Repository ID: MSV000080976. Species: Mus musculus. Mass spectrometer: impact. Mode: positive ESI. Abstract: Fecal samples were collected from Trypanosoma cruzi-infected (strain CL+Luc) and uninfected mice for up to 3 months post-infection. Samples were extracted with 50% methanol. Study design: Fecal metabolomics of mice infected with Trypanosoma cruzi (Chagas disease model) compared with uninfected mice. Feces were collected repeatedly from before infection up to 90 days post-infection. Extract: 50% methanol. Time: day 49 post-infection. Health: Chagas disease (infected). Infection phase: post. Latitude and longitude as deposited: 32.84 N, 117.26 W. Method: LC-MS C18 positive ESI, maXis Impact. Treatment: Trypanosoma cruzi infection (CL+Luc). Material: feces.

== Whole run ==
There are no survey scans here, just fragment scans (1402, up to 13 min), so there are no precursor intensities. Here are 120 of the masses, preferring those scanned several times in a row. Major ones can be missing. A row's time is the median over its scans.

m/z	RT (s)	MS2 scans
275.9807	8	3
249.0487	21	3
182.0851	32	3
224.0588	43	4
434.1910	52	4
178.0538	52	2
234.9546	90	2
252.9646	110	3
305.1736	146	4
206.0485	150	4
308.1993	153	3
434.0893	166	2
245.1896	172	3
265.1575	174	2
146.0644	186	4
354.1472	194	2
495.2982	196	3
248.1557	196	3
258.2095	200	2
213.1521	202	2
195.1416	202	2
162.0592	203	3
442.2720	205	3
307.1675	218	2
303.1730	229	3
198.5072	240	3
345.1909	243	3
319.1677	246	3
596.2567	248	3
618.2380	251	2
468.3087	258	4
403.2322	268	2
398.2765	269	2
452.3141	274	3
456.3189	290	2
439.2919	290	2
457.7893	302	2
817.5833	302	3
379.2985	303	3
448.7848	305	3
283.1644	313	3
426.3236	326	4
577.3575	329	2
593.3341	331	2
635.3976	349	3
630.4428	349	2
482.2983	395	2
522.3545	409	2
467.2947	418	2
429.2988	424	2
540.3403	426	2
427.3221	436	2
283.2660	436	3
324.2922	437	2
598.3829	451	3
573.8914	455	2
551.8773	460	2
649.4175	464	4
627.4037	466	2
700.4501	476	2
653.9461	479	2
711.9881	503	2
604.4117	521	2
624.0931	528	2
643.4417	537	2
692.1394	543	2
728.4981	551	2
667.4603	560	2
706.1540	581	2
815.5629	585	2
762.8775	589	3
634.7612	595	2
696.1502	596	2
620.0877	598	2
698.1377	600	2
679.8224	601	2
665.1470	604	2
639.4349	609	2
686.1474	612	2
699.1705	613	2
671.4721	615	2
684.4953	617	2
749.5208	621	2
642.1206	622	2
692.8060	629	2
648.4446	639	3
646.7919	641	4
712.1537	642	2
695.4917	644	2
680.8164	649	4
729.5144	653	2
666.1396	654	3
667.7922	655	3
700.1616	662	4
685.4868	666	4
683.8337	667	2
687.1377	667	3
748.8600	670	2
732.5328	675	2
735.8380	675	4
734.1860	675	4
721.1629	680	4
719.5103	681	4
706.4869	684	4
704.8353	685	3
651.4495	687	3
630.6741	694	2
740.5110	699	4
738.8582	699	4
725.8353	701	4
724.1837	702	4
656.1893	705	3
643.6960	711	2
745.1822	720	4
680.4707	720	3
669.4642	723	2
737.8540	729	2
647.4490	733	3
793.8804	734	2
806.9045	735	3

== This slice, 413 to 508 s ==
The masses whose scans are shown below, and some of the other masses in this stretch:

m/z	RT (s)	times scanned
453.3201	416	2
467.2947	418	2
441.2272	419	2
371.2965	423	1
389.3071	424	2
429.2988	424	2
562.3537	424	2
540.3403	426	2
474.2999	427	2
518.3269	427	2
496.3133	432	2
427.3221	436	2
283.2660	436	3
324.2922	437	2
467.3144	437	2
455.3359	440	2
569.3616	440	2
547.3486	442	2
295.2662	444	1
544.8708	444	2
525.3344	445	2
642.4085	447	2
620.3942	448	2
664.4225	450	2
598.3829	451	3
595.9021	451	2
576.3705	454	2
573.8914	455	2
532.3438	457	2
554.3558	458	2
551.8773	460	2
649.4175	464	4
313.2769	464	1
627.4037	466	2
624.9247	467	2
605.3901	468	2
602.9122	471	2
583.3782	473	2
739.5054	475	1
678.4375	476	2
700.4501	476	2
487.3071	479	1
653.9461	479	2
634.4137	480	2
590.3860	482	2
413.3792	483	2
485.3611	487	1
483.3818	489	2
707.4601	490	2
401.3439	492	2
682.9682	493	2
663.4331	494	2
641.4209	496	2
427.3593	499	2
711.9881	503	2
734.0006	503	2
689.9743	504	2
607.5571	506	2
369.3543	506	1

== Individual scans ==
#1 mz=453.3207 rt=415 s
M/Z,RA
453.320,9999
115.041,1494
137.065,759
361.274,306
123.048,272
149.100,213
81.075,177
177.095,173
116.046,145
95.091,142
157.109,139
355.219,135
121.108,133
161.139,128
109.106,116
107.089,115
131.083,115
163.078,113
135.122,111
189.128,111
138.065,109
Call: Ion formula C24H46NaO6+; adduct and structure open. A better scan would help confirm this.

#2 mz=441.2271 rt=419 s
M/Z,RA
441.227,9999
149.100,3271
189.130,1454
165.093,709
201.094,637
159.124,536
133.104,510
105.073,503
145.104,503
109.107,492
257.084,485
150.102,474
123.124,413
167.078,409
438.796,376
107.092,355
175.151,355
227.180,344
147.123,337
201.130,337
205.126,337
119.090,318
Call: Ion formula C24H34NaO6+; adduct and structure open. A better scan would help confirm this.

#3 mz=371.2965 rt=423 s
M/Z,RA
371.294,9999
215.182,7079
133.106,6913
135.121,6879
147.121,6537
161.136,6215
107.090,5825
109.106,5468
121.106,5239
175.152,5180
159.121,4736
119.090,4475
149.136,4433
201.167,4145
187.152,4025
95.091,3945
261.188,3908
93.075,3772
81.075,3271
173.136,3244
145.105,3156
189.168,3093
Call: Best ion formula, uncertain: C25H39O2+. A better scan would help confirm this. Much of the strong signal is not assigned to this ion.

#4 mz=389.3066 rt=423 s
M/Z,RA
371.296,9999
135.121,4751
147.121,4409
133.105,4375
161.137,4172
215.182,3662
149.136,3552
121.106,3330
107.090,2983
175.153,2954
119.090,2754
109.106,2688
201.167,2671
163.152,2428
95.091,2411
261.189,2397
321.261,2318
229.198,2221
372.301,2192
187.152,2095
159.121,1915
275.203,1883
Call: Ion formula C25H41O3+; adduct and structure open. A better scan would help confirm this. Much of the strong signal is not assigned to this ion.

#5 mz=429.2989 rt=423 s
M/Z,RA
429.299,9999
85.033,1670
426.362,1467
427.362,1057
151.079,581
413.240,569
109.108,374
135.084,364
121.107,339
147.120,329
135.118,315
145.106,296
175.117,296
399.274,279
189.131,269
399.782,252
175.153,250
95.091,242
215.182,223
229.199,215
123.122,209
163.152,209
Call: Best ion formula, uncertain: C25H42NaO4+. A better scan would help confirm this.

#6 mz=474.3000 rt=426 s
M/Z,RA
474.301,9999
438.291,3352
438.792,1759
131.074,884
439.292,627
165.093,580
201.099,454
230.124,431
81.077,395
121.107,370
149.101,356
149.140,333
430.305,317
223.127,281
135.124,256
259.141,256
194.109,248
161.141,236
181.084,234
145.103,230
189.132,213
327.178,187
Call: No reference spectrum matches. No formula scored well. By mass alone: 161.141 C6H17N4O+, 149.140 C5H17N4O+, 145.103 C11H13+.

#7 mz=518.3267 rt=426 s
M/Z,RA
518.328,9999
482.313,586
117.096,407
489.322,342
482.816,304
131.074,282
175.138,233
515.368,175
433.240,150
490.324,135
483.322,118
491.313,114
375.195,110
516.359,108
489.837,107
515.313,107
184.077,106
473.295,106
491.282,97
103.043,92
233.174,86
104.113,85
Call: Best ion formula, uncertain: C26H49NO7P+. A better scan would help confirm this.

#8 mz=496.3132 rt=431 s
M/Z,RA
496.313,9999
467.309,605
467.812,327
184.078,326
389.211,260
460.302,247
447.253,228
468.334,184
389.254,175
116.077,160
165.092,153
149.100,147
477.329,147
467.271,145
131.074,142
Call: Best ion formula, uncertain: C24H48O8P+. The selected precursor is its M+1 isotope peak.

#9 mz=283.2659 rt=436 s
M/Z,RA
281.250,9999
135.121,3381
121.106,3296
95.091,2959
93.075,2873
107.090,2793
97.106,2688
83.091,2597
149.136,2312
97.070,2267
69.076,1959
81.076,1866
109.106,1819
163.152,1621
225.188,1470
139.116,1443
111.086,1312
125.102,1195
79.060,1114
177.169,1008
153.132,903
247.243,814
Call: Best ion formula, uncertain: C18H35O2+. Much of the strong signal is not assigned to this ion.

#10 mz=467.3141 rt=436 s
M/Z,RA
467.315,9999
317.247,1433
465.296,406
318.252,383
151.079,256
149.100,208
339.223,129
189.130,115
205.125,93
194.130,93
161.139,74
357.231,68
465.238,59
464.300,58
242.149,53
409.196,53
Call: Best ion formula, uncertain: C28H44NaO4+. A better scan would help confirm this. Confidence 0.81.
Annotated peaks: m/z 467.315 C28H44NaO4+ (precursor); m/z 205.125 C13H17O2+

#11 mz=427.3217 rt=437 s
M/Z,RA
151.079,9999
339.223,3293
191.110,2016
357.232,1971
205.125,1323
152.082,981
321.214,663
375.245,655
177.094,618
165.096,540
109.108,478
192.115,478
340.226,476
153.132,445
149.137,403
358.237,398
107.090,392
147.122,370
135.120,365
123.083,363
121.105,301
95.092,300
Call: Ion C28H43O3+, likely [M+H]+ of C28H42O3; structure open. Much of the strong signal is not assigned to this ion.

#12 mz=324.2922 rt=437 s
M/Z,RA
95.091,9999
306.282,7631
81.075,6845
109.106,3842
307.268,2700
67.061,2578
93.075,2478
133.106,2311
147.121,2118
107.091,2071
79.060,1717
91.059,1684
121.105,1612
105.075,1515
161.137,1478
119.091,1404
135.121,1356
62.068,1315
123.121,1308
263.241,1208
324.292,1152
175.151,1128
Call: Ion formula C20H38NO2+; adduct and structure open. A better scan would help confirm this. Much of the strong signal is not assigned to this ion.

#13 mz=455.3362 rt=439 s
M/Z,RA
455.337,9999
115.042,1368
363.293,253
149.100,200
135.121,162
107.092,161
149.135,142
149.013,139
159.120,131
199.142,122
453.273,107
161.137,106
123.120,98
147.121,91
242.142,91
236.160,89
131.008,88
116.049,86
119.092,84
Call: Best ion formula, uncertain: C24H48NaO6+. A better scan would help confirm this.

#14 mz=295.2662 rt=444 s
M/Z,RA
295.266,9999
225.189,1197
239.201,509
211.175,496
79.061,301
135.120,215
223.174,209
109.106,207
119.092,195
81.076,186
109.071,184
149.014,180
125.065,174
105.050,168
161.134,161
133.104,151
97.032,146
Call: Best ion formula, uncertain: C19H35O2+. A better scan would help confirm this.

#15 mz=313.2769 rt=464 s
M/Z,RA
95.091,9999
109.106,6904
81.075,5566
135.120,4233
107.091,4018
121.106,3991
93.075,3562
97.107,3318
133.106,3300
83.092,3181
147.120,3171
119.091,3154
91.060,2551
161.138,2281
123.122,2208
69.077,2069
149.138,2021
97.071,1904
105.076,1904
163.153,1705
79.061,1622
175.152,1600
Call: Best ion formula, uncertain: C19H37O3+. A better scan would help confirm this. Much of the strong signal is not assigned to this ion.

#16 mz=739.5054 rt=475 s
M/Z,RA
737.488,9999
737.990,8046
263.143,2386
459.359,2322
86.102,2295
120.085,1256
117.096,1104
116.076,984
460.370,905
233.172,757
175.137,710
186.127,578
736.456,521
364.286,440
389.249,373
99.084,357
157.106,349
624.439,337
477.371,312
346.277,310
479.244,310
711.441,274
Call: Best ion formula, uncertain: C42H67N4O7+. A better scan would help confirm this.

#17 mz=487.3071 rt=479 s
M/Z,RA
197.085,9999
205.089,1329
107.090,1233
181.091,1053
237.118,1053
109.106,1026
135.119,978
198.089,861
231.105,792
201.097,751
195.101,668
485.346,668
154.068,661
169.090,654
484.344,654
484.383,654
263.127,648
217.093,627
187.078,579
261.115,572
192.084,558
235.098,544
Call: Best ion formula, uncertain: C29H43O6+. Much of the strong signal is not assigned to this ion.

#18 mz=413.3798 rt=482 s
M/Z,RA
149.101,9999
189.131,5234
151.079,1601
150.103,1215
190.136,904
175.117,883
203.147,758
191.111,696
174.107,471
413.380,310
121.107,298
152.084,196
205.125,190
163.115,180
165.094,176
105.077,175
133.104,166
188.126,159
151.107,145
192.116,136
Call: Best ion formula, uncertain: C29H49O+. A better scan would help confirm this. Much of the strong signal is not assigned to this ion.

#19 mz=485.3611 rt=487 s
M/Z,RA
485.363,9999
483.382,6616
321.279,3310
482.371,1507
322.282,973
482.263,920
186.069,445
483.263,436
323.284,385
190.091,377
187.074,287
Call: Ion formula C29H50NaO4+; adduct and structure open. This ion alone may not settle the call.

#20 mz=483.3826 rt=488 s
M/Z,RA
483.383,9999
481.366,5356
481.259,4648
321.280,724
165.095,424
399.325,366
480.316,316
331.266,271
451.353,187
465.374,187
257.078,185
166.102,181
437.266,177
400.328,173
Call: Best ion formula, uncertain: C30H52NaO3+. A better scan would help confirm this.

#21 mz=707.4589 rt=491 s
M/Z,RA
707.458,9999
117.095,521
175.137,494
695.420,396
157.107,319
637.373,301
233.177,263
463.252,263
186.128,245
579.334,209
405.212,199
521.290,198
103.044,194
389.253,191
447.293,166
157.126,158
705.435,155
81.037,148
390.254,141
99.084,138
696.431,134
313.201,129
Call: Best ion formula, uncertain: C34H68NaO13+. A better scan would help confirm this.

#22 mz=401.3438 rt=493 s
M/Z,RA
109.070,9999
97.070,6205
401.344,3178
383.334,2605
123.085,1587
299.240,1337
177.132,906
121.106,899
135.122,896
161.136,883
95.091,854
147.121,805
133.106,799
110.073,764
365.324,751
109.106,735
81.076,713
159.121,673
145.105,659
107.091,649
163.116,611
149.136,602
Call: Ion C27H45O2+, likely [M+H]+ of C27H44O2; structure open. Much of the strong signal is not assigned to this ion.

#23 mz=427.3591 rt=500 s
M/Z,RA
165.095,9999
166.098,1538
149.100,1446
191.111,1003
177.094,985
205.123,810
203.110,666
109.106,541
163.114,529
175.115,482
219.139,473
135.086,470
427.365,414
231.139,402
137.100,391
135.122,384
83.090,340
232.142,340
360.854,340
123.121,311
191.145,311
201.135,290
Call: Ion formula C29H47O2+; adduct and structure open. A better scan would help confirm this. Much of the strong signal is not assigned to this ion.

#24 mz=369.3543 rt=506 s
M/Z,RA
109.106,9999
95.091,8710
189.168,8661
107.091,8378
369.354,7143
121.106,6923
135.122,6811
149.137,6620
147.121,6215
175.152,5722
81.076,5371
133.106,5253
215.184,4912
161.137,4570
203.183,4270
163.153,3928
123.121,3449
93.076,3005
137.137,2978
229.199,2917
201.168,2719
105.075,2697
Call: Ion formula C27H45+; adduct and structure open. A better scan would help confirm this. Much of the strong signal is not assigned to this ion.

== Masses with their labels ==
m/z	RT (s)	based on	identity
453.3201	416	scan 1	probably C24H46NaO6+
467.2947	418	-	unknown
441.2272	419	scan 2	probably C24H34NaO6+
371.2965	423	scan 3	tentatively C25H39O2+ (the spectrum may be mixed)
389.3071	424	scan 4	probably C25H41O3+ (the spectrum may be mixed)
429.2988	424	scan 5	tentatively C25H42NaO4+
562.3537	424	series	probably an ethoxylated polymer, in a series 44.026 Da apart in neutral mass
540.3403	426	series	probably an ethoxylated polymer, in a series 44.026 Da apart in neutral mass
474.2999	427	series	probably an ethoxylated polymer, in a series 44.026 Da apart in neutral mass
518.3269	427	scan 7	tentatively C26H49NO7P+, in a PEG-type series, so probably a contaminant
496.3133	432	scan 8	perhaps an isotope peak of C24H48O8P+, in a PEG-type series, so probably a contaminant
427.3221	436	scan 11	probably C28H42O3 [M+H]+ (the spectrum may be mixed)
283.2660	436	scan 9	tentatively C18H35O2+ (the spectrum may be mixed)
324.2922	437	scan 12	probably C20H38NO2+ (the spectrum may be mixed)
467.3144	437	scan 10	tentatively C28H44NaO4+
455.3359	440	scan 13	tentatively C24H48NaO6+
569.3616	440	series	probably an ethoxylated polymer, in a series 44.026 Da apart in neutral mass
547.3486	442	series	probably an ethoxylated polymer, in a series 44.026 Da apart in neutral mass
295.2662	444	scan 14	tentatively C19H35O2+
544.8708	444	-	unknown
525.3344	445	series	probably an ethoxylated polymer, in a series 44.026 Da apart in neutral mass
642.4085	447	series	probably an ethoxylated polymer, in a series 44.026 Da apart in neutral mass
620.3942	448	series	probably an ethoxylated polymer, in a series 44.026 Da apart in neutral mass
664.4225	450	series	probably an ethoxylated polymer, in a series 44.026 Da apart in neutral mass
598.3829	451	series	probably an ethoxylated polymer, in a series 44.026 Da apart in neutral mass
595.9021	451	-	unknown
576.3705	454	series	probably an ethoxylated polymer, in a series 44.026 Da apart in neutral mass
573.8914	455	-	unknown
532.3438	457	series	probably an ethoxylated polymer, in a series 44.026 Da apart in neutral mass
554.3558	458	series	probably an ethoxylated polymer, in a series 44.026 Da apart in neutral mass
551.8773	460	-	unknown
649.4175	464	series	probably an ethoxylated polymer, in a series 44.026 Da apart in neutral mass
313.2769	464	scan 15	tentatively C19H37O3+ (the spectrum may be mixed)
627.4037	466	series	probably an ethoxylated polymer, in a series 44.026 Da apart in neutral mass
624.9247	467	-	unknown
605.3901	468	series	probably an ethoxylated polymer, in a series 44.026 Da apart in neutral mass
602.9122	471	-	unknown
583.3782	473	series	probably an ethoxylated polymer, in a series 44.026 Da apart in neutral mass
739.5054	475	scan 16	tentatively C42H67N4O7+
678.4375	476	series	probably an ethoxylated polymer, in a series 44.026 Da apart in neutral mass
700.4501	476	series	probably an ethoxylated polymer, in a series 44.026 Da apart in neutral mass
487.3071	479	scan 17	tentatively C29H43O6+ (the spectrum may be mixed)
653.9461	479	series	probably an ethoxylated polymer, in a series 44.026 Da apart in neutral mass
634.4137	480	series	probably an ethoxylated polymer, in a series 44.026 Da apart in neutral mass
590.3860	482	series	probably an ethoxylated polymer, in a series 44.026 Da apart in neutral mass
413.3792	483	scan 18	tentatively C29H49O+ (the spectrum may be mixed)
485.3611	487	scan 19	probably C29H50NaO4+
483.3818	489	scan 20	tentatively C30H52NaO3+
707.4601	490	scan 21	tentatively C34H68NaO13+, in a PEG-type series, so probably a contaminant
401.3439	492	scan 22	probably C27H44O2 [M+H]+ (the spectrum may be mixed)
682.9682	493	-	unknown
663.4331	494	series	probably an ethoxylated polymer, in a series 44.026 Da apart in neutral mass
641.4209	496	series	probably an ethoxylated polymer, in a series 44.026 Da apart in neutral mass
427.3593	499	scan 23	probably C29H47O2+ (the spectrum may be mixed)
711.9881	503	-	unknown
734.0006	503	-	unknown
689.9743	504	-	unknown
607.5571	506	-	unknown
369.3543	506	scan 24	probably C27H45+ (the spectrum may be mixed)